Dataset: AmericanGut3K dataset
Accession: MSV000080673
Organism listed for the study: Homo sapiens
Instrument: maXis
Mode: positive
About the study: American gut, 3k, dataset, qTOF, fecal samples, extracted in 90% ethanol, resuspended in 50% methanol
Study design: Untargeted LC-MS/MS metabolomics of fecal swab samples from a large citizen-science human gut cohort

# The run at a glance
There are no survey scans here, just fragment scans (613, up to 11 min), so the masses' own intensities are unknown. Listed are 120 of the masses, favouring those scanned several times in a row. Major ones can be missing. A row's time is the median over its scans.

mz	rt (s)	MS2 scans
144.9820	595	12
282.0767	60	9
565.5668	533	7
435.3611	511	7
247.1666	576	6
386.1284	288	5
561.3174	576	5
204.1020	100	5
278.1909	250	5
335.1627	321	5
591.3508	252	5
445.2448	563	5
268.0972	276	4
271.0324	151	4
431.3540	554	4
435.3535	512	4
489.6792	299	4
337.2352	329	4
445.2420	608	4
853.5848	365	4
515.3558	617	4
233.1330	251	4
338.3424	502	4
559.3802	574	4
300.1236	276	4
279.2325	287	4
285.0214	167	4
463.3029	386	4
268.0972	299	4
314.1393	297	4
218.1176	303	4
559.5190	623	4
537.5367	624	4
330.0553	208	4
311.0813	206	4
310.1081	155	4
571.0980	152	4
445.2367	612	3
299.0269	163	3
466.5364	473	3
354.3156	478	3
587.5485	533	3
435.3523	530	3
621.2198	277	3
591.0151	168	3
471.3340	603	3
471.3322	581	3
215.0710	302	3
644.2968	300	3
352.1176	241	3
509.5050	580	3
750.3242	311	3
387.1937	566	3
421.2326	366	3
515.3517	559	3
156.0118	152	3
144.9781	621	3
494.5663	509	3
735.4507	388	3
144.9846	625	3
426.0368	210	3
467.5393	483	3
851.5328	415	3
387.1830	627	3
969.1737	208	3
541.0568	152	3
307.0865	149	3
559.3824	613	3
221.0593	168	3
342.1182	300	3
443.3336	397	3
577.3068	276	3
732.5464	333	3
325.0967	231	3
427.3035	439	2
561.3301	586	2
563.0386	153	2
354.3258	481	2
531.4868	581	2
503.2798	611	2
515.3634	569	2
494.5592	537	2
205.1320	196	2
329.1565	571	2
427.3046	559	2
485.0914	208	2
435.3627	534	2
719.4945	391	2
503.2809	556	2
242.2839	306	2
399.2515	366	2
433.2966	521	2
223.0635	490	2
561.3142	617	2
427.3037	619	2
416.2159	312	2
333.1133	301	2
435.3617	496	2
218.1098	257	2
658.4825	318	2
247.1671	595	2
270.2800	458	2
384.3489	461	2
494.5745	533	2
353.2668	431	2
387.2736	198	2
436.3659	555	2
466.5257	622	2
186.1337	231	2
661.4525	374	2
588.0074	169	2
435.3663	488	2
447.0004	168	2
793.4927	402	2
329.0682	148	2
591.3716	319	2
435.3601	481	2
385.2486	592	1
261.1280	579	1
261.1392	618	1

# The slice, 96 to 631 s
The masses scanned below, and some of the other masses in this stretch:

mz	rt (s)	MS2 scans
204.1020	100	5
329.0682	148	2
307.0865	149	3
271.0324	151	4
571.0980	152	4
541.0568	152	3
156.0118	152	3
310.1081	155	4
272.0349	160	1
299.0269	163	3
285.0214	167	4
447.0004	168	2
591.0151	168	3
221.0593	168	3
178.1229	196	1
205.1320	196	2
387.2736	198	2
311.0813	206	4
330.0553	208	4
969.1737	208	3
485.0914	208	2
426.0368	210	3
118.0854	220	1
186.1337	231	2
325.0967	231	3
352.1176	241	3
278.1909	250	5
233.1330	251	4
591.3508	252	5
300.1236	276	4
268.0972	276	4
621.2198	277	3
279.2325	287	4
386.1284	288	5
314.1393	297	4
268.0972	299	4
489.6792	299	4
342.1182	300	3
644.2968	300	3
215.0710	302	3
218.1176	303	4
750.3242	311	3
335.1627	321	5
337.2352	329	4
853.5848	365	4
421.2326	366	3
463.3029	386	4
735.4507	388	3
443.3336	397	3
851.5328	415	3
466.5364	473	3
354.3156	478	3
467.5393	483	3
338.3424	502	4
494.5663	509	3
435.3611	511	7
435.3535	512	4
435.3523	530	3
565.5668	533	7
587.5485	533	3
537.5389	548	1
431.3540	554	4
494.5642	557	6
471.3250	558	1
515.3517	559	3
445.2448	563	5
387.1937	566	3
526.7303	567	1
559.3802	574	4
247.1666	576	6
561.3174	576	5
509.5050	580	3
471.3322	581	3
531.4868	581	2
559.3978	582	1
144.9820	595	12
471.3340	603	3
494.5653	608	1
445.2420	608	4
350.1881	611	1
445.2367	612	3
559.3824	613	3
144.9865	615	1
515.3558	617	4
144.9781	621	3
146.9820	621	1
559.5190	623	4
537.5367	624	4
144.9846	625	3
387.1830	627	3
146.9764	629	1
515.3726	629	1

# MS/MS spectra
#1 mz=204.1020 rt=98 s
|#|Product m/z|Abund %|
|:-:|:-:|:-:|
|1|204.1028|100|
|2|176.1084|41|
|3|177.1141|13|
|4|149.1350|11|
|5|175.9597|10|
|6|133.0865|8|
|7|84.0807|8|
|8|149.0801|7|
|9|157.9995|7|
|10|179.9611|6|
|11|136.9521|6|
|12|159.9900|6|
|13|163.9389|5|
Tentative composition C12H14NO2+.

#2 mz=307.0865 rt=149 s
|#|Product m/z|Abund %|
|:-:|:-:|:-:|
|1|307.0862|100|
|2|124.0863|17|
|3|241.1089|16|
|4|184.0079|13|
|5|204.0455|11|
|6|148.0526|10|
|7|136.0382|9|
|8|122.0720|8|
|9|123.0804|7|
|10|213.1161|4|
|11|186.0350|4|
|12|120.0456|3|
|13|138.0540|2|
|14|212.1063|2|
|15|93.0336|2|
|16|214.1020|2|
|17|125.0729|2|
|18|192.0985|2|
[M+H]+ of C13H14N4O3S, probably Cc1cc(C)nc(NS(=O)(=O)c2ccc(NC=O)cc2)n1. (p = 0.71). Likely class: Benzene and substituted derivatives.
Annotated peaks:
93.0336: C6H5O+
123.0804: C8H11O+ loss of C5H4N4O2S
124.0863: C6H10N3+ (*Nc1nc(C)cc(C)n1)
136.0382: C7H6NO2+ loss of C6H9N3OS
138.0540: C7H8NO2+ loss of C6H7N3OS
148.0526: C4H10N3OS+ loss of C9H5NO2
186.0350: C8H10O3S+•
204.0455: C9H8N4S+•
212.1063: C12H12N4+•
241.1089: C13H13N4O+ loss of H2O2S
307.0862: precursor
Ranked candidates for C13H14N4O3S [M+H]+:
0.71 Cc1cc(C)nc(NS(=O)(=O)c2ccc(NC=O)cc2)n1
0.29 not listed

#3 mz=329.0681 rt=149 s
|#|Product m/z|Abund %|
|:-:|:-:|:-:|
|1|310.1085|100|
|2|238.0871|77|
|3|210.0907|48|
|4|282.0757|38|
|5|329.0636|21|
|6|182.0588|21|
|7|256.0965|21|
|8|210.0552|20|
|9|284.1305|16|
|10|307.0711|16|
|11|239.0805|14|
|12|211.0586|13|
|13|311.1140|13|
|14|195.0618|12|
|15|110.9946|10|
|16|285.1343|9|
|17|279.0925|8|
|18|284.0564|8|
Comes out with scan 2, and the two masses fit one molecule, C13H14N4O3S, as [M+H]+ there and [M+Na]+ here. So this ion is probably C13H14N4NaO3S+.
Annotated peaks:
210.0907: C12H10N4+•
211.0586: C9H8N4NaO+ loss of C4H6O2S
256.0965: C13H12N4O2+•
329.0636: precursor

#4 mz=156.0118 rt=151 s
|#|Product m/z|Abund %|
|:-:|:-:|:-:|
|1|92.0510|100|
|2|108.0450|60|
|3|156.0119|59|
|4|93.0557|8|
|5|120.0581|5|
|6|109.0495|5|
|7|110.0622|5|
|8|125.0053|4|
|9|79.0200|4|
Tentative composition C6H6NO2S+. This scan alone may not settle the call.

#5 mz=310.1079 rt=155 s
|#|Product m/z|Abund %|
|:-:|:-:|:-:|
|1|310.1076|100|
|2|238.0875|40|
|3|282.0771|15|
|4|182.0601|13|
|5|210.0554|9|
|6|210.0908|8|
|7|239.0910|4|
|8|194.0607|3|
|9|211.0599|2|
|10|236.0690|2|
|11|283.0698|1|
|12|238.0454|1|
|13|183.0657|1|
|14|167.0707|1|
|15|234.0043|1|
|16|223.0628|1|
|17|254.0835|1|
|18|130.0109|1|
Tentative composition C18H16NO4+. (p = 0.58).
Annotated peaks:
182.0601: C12H8NO+ loss of C6H8O3
194.0607: C13H8NO+ loss of C5H8O3
210.0554: C13H8NO2+ loss of C5H8O2
210.0908: C14H12NO+ loss of C4H4O3
236.0690: C15H10NO2+ loss of C3H6O2
282.0771: C16H12NO4+ loss of C2H4
310.1076: precursor

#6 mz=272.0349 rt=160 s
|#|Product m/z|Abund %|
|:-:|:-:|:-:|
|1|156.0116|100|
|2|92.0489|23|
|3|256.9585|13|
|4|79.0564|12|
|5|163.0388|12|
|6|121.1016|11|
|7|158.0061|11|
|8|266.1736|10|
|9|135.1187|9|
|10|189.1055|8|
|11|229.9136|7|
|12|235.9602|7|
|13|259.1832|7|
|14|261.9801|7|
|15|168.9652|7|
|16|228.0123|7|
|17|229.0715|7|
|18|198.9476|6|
Low-mass fragments fit 92.0489 C6H6N+.

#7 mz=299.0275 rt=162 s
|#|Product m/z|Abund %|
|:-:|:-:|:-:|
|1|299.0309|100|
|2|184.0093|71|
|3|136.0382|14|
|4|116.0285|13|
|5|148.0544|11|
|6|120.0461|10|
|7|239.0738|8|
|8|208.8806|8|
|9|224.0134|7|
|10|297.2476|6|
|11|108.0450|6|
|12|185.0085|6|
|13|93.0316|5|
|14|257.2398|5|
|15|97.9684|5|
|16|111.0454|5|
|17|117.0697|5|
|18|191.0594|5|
Low-mass fragments fit 108.0450 C6H6NO+.

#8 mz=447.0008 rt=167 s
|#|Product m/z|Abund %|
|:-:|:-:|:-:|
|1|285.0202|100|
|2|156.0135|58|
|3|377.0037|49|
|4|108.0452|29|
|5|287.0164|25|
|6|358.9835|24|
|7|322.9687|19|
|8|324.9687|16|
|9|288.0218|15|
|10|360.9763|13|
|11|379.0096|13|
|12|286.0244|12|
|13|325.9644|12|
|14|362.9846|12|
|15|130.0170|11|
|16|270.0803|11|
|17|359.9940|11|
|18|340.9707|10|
Low-mass fragments fit 108.0452 C6H6NO+.

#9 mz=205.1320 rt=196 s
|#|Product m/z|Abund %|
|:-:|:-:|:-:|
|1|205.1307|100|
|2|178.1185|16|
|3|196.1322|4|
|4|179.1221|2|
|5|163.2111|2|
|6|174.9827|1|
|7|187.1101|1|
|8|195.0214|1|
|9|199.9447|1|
Tentative composition C10H18N2NaO+. This scan alone may not settle the call.

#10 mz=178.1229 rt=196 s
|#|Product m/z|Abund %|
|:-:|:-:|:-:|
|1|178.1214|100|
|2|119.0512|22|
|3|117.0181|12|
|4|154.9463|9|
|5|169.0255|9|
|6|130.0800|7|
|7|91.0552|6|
Tentative composition C11H16NO+.

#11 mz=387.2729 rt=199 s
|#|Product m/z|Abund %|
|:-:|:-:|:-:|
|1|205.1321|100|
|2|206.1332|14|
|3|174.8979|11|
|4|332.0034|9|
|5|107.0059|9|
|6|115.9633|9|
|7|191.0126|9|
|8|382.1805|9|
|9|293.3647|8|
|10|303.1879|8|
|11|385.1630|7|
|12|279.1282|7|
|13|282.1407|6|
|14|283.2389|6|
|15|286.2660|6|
Tentative composition C20H36N4NaO2+. This scan alone may not settle the call. (p = 0.76).
Annotated peaks:
205.1321: C12H17N2O+ loss of C8H19N2NaO

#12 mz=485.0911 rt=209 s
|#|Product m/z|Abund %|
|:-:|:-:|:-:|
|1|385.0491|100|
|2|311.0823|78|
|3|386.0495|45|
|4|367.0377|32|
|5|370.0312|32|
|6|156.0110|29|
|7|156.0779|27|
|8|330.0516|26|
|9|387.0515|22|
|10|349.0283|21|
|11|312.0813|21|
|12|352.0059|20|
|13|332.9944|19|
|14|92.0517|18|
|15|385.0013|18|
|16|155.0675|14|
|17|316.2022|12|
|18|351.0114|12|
Ranked ion formulas (unconfirmed): C14H22N4O13P+ 0.23.

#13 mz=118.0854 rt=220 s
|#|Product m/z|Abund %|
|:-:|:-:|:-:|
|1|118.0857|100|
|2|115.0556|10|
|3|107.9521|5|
Tentative composition C5H12NO2+. This scan alone may not settle the call.

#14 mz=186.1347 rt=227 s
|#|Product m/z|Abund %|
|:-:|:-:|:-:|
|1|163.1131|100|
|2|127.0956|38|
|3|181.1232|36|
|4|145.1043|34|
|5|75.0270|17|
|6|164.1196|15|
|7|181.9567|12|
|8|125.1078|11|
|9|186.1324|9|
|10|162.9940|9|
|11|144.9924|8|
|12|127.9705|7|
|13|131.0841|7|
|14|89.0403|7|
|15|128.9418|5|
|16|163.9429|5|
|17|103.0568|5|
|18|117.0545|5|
Not annotated.

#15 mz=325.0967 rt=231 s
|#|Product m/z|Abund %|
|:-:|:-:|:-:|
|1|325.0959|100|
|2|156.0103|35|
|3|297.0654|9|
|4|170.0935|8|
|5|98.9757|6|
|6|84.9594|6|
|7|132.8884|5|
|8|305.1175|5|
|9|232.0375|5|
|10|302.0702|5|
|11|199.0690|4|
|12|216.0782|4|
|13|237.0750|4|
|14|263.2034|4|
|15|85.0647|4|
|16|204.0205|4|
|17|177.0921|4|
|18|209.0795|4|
C13H17N4O4S+; most likely C13H16N4O4S as [M+H]+. No structure assigned. (p = 0.89). Likely class: Benzene and substituted derivatives. This scan alone may not settle the call.
Annotated peaks:
85.0647: C5H9O+
156.0103: C6H6NO2S+ loss of C7H11N3O2
204.0205: C6H8N2O4S+•
209.0795: C11H13O4+ loss of C2H4N4S
232.0375: C7H10N3O4S+ loss of C6H7N
237.0750: C13H9N4O+
297.0654: C11H13N4O4S+ loss of C2H4
325.0959: precursor
Ranked candidates for C13H16N4O4S [M+H]+:
0.13 CCOCn1ccc(NS(=O)(=O)c2ccc(N)cc2)nc1=O
0.03 CCOc1ncnc(NS(=O)(=O)c2ccc(N)cc2)c1OC
0.84 not listed

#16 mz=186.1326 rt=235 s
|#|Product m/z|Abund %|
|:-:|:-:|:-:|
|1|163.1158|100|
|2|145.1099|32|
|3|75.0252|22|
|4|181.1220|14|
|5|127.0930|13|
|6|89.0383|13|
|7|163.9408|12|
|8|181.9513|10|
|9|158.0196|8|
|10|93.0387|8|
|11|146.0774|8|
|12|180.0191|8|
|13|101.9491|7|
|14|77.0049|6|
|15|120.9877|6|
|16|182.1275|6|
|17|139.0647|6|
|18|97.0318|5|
Unassigned.

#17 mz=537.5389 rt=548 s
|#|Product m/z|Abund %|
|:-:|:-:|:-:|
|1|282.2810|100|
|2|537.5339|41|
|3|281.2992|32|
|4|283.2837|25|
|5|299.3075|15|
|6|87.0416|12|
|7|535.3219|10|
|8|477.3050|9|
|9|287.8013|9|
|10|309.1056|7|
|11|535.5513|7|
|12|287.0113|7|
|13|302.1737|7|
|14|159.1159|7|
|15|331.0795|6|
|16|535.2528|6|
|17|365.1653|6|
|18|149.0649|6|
Tentative composition C34H69N2O2+. This scan alone may not settle the call.

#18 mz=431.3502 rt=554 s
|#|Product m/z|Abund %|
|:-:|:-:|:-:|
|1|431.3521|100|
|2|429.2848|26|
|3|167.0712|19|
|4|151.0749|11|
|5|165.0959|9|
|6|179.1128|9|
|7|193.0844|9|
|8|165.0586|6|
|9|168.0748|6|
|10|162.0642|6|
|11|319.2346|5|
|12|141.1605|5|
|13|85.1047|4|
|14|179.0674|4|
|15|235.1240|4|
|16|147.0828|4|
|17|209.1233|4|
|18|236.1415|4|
The ion is C28H47O3+. This scan alone may not settle the call.

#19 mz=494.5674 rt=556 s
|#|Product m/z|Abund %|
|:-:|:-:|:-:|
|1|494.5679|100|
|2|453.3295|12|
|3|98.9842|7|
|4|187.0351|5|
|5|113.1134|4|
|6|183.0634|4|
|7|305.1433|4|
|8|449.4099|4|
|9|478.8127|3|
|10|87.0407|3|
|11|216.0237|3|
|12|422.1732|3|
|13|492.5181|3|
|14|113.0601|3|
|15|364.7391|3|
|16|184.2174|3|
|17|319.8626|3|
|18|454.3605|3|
Tentative composition C34H72N+. This scan alone may not settle the call.

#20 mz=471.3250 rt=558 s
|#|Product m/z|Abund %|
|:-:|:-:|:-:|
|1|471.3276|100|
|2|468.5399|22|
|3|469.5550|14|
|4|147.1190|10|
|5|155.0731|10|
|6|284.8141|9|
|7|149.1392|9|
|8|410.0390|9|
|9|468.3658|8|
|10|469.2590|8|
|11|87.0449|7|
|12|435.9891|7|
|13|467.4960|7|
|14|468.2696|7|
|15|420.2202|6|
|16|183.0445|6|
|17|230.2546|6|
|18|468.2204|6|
Low-mass fragments fit 149.1392 C5H17N4O+, 87.0449 C4H7O2+.

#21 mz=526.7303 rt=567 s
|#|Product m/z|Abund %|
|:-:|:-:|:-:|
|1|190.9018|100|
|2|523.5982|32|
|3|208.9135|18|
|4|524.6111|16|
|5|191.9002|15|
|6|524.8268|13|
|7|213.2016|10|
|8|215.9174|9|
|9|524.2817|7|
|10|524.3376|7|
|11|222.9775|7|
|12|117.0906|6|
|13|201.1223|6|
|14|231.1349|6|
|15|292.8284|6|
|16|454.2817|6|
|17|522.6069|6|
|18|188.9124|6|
Likely inorganic or metal-containing ion. This scan alone may not settle the call. (p = 0.58)

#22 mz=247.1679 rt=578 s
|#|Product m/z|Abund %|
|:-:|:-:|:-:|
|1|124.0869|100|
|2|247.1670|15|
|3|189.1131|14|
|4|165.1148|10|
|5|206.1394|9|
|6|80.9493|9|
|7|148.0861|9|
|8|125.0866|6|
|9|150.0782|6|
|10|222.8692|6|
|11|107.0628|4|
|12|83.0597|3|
Tentative composition C12H19N6+. (p = 0.74).
Annotated peaks:
124.0869: C6H10N3+ loss of C6H9N3
148.0861: C8H10N3+ loss of C4H9N3
189.1131: C10H13N4+ loss of C2H6N2
206.1394: C10H16N5+ loss of C2H3N
247.1670: precursor

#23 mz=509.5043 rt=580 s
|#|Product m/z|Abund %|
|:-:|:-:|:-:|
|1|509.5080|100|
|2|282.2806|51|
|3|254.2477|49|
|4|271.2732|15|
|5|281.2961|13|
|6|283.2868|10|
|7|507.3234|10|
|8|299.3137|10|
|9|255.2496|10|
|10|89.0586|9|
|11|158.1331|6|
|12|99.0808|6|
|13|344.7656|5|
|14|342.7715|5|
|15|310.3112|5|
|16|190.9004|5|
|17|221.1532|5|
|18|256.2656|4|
Low-mass fragments fit 99.0808 C6H11O+, 89.0586 C4H9O2+. Commonly read as 89.0586 (polyethylene glycol unit), though other structures fit.

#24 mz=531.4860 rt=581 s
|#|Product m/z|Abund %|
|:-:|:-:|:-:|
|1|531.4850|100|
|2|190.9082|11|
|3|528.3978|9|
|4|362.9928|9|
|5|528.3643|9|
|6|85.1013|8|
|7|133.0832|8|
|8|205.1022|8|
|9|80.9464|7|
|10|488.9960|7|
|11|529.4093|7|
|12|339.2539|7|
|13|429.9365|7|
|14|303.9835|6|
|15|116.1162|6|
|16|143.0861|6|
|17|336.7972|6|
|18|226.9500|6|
Tentative composition C32H64N2NaO2+. Another ion of the same compound would help confirm this.

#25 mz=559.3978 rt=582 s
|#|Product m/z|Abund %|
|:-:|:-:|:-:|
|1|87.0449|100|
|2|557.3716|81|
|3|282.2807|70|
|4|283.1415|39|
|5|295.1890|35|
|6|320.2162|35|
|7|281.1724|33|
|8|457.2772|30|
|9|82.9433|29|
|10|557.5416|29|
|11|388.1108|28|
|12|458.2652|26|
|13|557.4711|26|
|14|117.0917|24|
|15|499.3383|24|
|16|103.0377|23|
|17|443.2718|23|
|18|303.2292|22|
Low-mass fragments fit 117.0917 C6H13O2+, 87.0449 C4H7O2+.

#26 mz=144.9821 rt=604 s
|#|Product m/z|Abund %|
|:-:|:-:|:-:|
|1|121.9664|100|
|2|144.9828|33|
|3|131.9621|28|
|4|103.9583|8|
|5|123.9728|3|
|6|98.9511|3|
Likely inorganic or metal-containing ion. (p = 0.80)

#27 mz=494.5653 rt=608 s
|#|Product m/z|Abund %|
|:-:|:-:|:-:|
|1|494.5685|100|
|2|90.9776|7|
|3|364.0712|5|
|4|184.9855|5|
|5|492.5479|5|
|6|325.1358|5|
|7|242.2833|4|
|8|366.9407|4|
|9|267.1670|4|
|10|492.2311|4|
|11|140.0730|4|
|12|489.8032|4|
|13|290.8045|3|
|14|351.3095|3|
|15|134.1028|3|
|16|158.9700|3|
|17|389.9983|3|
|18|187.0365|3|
Tentative composition C34H72N+.

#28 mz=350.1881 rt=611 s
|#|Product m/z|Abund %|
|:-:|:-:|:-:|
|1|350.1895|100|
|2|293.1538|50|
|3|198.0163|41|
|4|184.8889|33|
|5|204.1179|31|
Tentative composition C21H24N3O2+. This scan alone may not settle the call.

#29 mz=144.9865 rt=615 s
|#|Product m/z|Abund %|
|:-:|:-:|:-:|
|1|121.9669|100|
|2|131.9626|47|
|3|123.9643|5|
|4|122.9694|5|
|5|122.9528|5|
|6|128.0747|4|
Likely inorganic or metal-containing ion. (p = 0.80)

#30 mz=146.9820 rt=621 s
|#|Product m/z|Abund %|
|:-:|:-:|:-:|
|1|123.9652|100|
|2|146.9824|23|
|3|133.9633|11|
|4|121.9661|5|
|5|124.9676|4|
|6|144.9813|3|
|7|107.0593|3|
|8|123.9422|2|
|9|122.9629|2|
Likely inorganic or metal-containing ion. (p = 0.80)

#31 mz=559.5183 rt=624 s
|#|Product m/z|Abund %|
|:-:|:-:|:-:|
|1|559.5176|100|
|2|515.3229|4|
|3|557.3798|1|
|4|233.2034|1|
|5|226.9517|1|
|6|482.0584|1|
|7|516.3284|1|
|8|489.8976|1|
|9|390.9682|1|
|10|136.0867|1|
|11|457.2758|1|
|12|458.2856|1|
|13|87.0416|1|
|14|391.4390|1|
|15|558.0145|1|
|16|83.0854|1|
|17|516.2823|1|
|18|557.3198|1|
Tentative composition C34H68N2NaO2+. Another ion of the same compound would help confirm this.

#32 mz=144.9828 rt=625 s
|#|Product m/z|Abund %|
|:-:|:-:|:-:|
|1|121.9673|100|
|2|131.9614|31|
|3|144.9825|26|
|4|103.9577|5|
Likely inorganic or metal-containing ion. (p = 0.80)

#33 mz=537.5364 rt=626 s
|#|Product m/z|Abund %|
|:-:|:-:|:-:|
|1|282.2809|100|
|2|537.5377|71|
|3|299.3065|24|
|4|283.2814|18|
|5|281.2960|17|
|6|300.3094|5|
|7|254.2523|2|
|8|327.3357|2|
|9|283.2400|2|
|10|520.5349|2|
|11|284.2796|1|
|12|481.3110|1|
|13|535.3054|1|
The ion is C34H69N2O2+. This scan alone may not settle the call.

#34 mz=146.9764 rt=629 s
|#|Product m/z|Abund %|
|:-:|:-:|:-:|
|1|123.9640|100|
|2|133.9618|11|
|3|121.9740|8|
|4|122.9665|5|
Likely inorganic or metal-containing ion. (p = 0.80)

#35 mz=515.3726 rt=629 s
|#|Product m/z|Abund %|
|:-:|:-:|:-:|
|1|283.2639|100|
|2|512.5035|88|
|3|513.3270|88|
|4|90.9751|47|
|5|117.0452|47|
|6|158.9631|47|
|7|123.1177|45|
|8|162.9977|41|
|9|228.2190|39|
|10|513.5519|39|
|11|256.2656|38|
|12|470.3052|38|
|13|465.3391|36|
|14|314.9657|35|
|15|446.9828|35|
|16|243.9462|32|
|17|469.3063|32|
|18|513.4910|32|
Tentative composition C32H51O5+.

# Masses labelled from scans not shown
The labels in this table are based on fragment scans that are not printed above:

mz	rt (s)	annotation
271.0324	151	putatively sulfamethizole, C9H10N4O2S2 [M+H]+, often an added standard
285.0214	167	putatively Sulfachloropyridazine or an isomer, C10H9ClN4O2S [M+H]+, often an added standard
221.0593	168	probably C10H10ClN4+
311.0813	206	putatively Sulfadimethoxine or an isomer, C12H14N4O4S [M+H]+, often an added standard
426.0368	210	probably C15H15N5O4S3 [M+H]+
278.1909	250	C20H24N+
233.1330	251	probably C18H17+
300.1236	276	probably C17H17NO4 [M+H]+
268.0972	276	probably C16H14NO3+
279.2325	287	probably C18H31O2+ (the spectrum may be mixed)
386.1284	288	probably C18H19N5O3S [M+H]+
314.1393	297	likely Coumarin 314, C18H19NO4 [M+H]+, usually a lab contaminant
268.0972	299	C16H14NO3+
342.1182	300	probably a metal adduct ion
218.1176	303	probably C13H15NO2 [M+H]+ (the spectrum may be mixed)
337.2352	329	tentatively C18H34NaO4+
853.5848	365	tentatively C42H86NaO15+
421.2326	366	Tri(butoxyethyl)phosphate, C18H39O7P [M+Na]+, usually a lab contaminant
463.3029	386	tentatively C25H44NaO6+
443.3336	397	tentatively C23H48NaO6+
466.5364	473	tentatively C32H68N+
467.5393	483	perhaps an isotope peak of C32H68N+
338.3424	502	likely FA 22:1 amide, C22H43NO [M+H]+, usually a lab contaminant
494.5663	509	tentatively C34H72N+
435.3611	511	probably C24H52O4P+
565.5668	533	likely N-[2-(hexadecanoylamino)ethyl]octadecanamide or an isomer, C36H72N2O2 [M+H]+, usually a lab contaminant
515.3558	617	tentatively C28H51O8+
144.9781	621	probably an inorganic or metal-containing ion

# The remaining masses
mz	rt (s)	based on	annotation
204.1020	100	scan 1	tentatively C12H14NO2+
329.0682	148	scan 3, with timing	probably [M+Na]+ of the molecule that gives 307.0865 (likely Cc1cc(C)nc(NS(=O)(=O)c2ccc(NC=O)cc2)n1)
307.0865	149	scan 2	likely Cc1cc(C)nc(NS(=O)(=O)c2ccc(NC=O)cc2)n1, C13H14N4O3S [M+H]+
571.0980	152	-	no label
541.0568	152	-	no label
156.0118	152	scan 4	tentatively C6H6NO2S+
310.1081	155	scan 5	tentatively C18H16NO4+
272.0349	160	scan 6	no label
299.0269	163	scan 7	no label
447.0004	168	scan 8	no label
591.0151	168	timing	probably [2M+Na]+ of the molecule that gives 285.0214 (putatively Sulfachloropyridazine or an isomer), often an added standard
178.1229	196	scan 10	tentatively C11H16NO+
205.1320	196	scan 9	tentatively C10H18N2NaO+
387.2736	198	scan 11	tentatively C20H36N4NaO2+
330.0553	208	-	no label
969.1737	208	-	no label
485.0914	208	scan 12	no label
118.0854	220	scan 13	tentatively C5H12NO2+
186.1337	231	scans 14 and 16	no label
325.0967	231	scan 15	probably C13H16N4O4S [M+H]+
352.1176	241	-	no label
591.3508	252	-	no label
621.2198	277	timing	probably [2M+Na]+ of the molecule that gives 300.1236 (C17H17NO4)
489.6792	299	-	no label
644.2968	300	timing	probably [2M+NH4]+ of the molecule that gives 314.1393 (likely Coumarin 314), usually a lab contaminant
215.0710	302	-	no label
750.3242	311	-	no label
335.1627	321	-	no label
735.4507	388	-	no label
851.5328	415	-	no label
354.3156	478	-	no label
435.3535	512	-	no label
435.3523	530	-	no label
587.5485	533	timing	probably [M+Na]+ of the molecule that gives 565.5668 (likely N-[2-(hexadecanoylamino)ethyl]octadecanamide or an isomer), usually a lab contaminant
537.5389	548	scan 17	tentatively C34H69N2O2+
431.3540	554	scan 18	probably C28H47O3+
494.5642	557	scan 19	tentatively C34H72N+
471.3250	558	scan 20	no label
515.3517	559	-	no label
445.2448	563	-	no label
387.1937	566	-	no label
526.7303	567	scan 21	probably an inorganic or metal-containing ion
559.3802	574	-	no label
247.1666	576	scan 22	tentatively C12H19N6+
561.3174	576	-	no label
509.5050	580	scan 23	no label
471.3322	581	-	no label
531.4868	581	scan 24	tentatively C32H64N2NaO2+
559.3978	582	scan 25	no label
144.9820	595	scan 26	probably an inorganic or metal-containing ion
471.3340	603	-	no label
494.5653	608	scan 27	tentatively C34H72N+
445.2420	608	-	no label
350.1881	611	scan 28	tentatively C21H24N3O2+
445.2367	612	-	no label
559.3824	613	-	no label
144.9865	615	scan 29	probably an inorganic or metal-containing ion
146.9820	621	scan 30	probably an inorganic or metal-containing ion
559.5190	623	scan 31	tentatively C34H68N2NaO2+
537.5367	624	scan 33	probably C34H69N2O2+
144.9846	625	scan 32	probably an inorganic or metal-containing ion
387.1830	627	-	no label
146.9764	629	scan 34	probably an inorganic or metal-containing ion
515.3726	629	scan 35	tentatively C32H51O5+

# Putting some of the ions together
- At 149 s, 2 masses probably come from one molecule, likely Cc1cc(C)nc(NS(=O)(=O)c2ccc(NC=O)cc2)n1 (C13H14N4O3S): 307.0865 [M+H]+ and 329.0682 [M+Na]+.
- At 167 s, 2 masses probably come from one molecule, putatively Sulfachloropyridazine or an isomer (C10H9ClN4O2S), often an added standard: 285.0214 [M+H]+ and 591.0151 [2M+Na]+.
- At 276 s, 2 masses probably come from one molecule, C17H17NO4: 300.1236 [M+H]+ and 621.2198 [2M+Na]+.
- At 297 s, 2 masses probably come from one molecule, likely Coumarin 314 (C18H19NO4), usually a lab contaminant: 314.1393 [M+H]+ and 644.2968 [2M+NH4]+.
- At 533 s, 2 masses probably come from one molecule, likely N-[2-(hexadecanoylamino)ethyl]octadecanamide or an isomer (C36H72N2O2), usually a lab contaminant: 565.5668 [M+H]+ and 587.5485 [M+Na]+.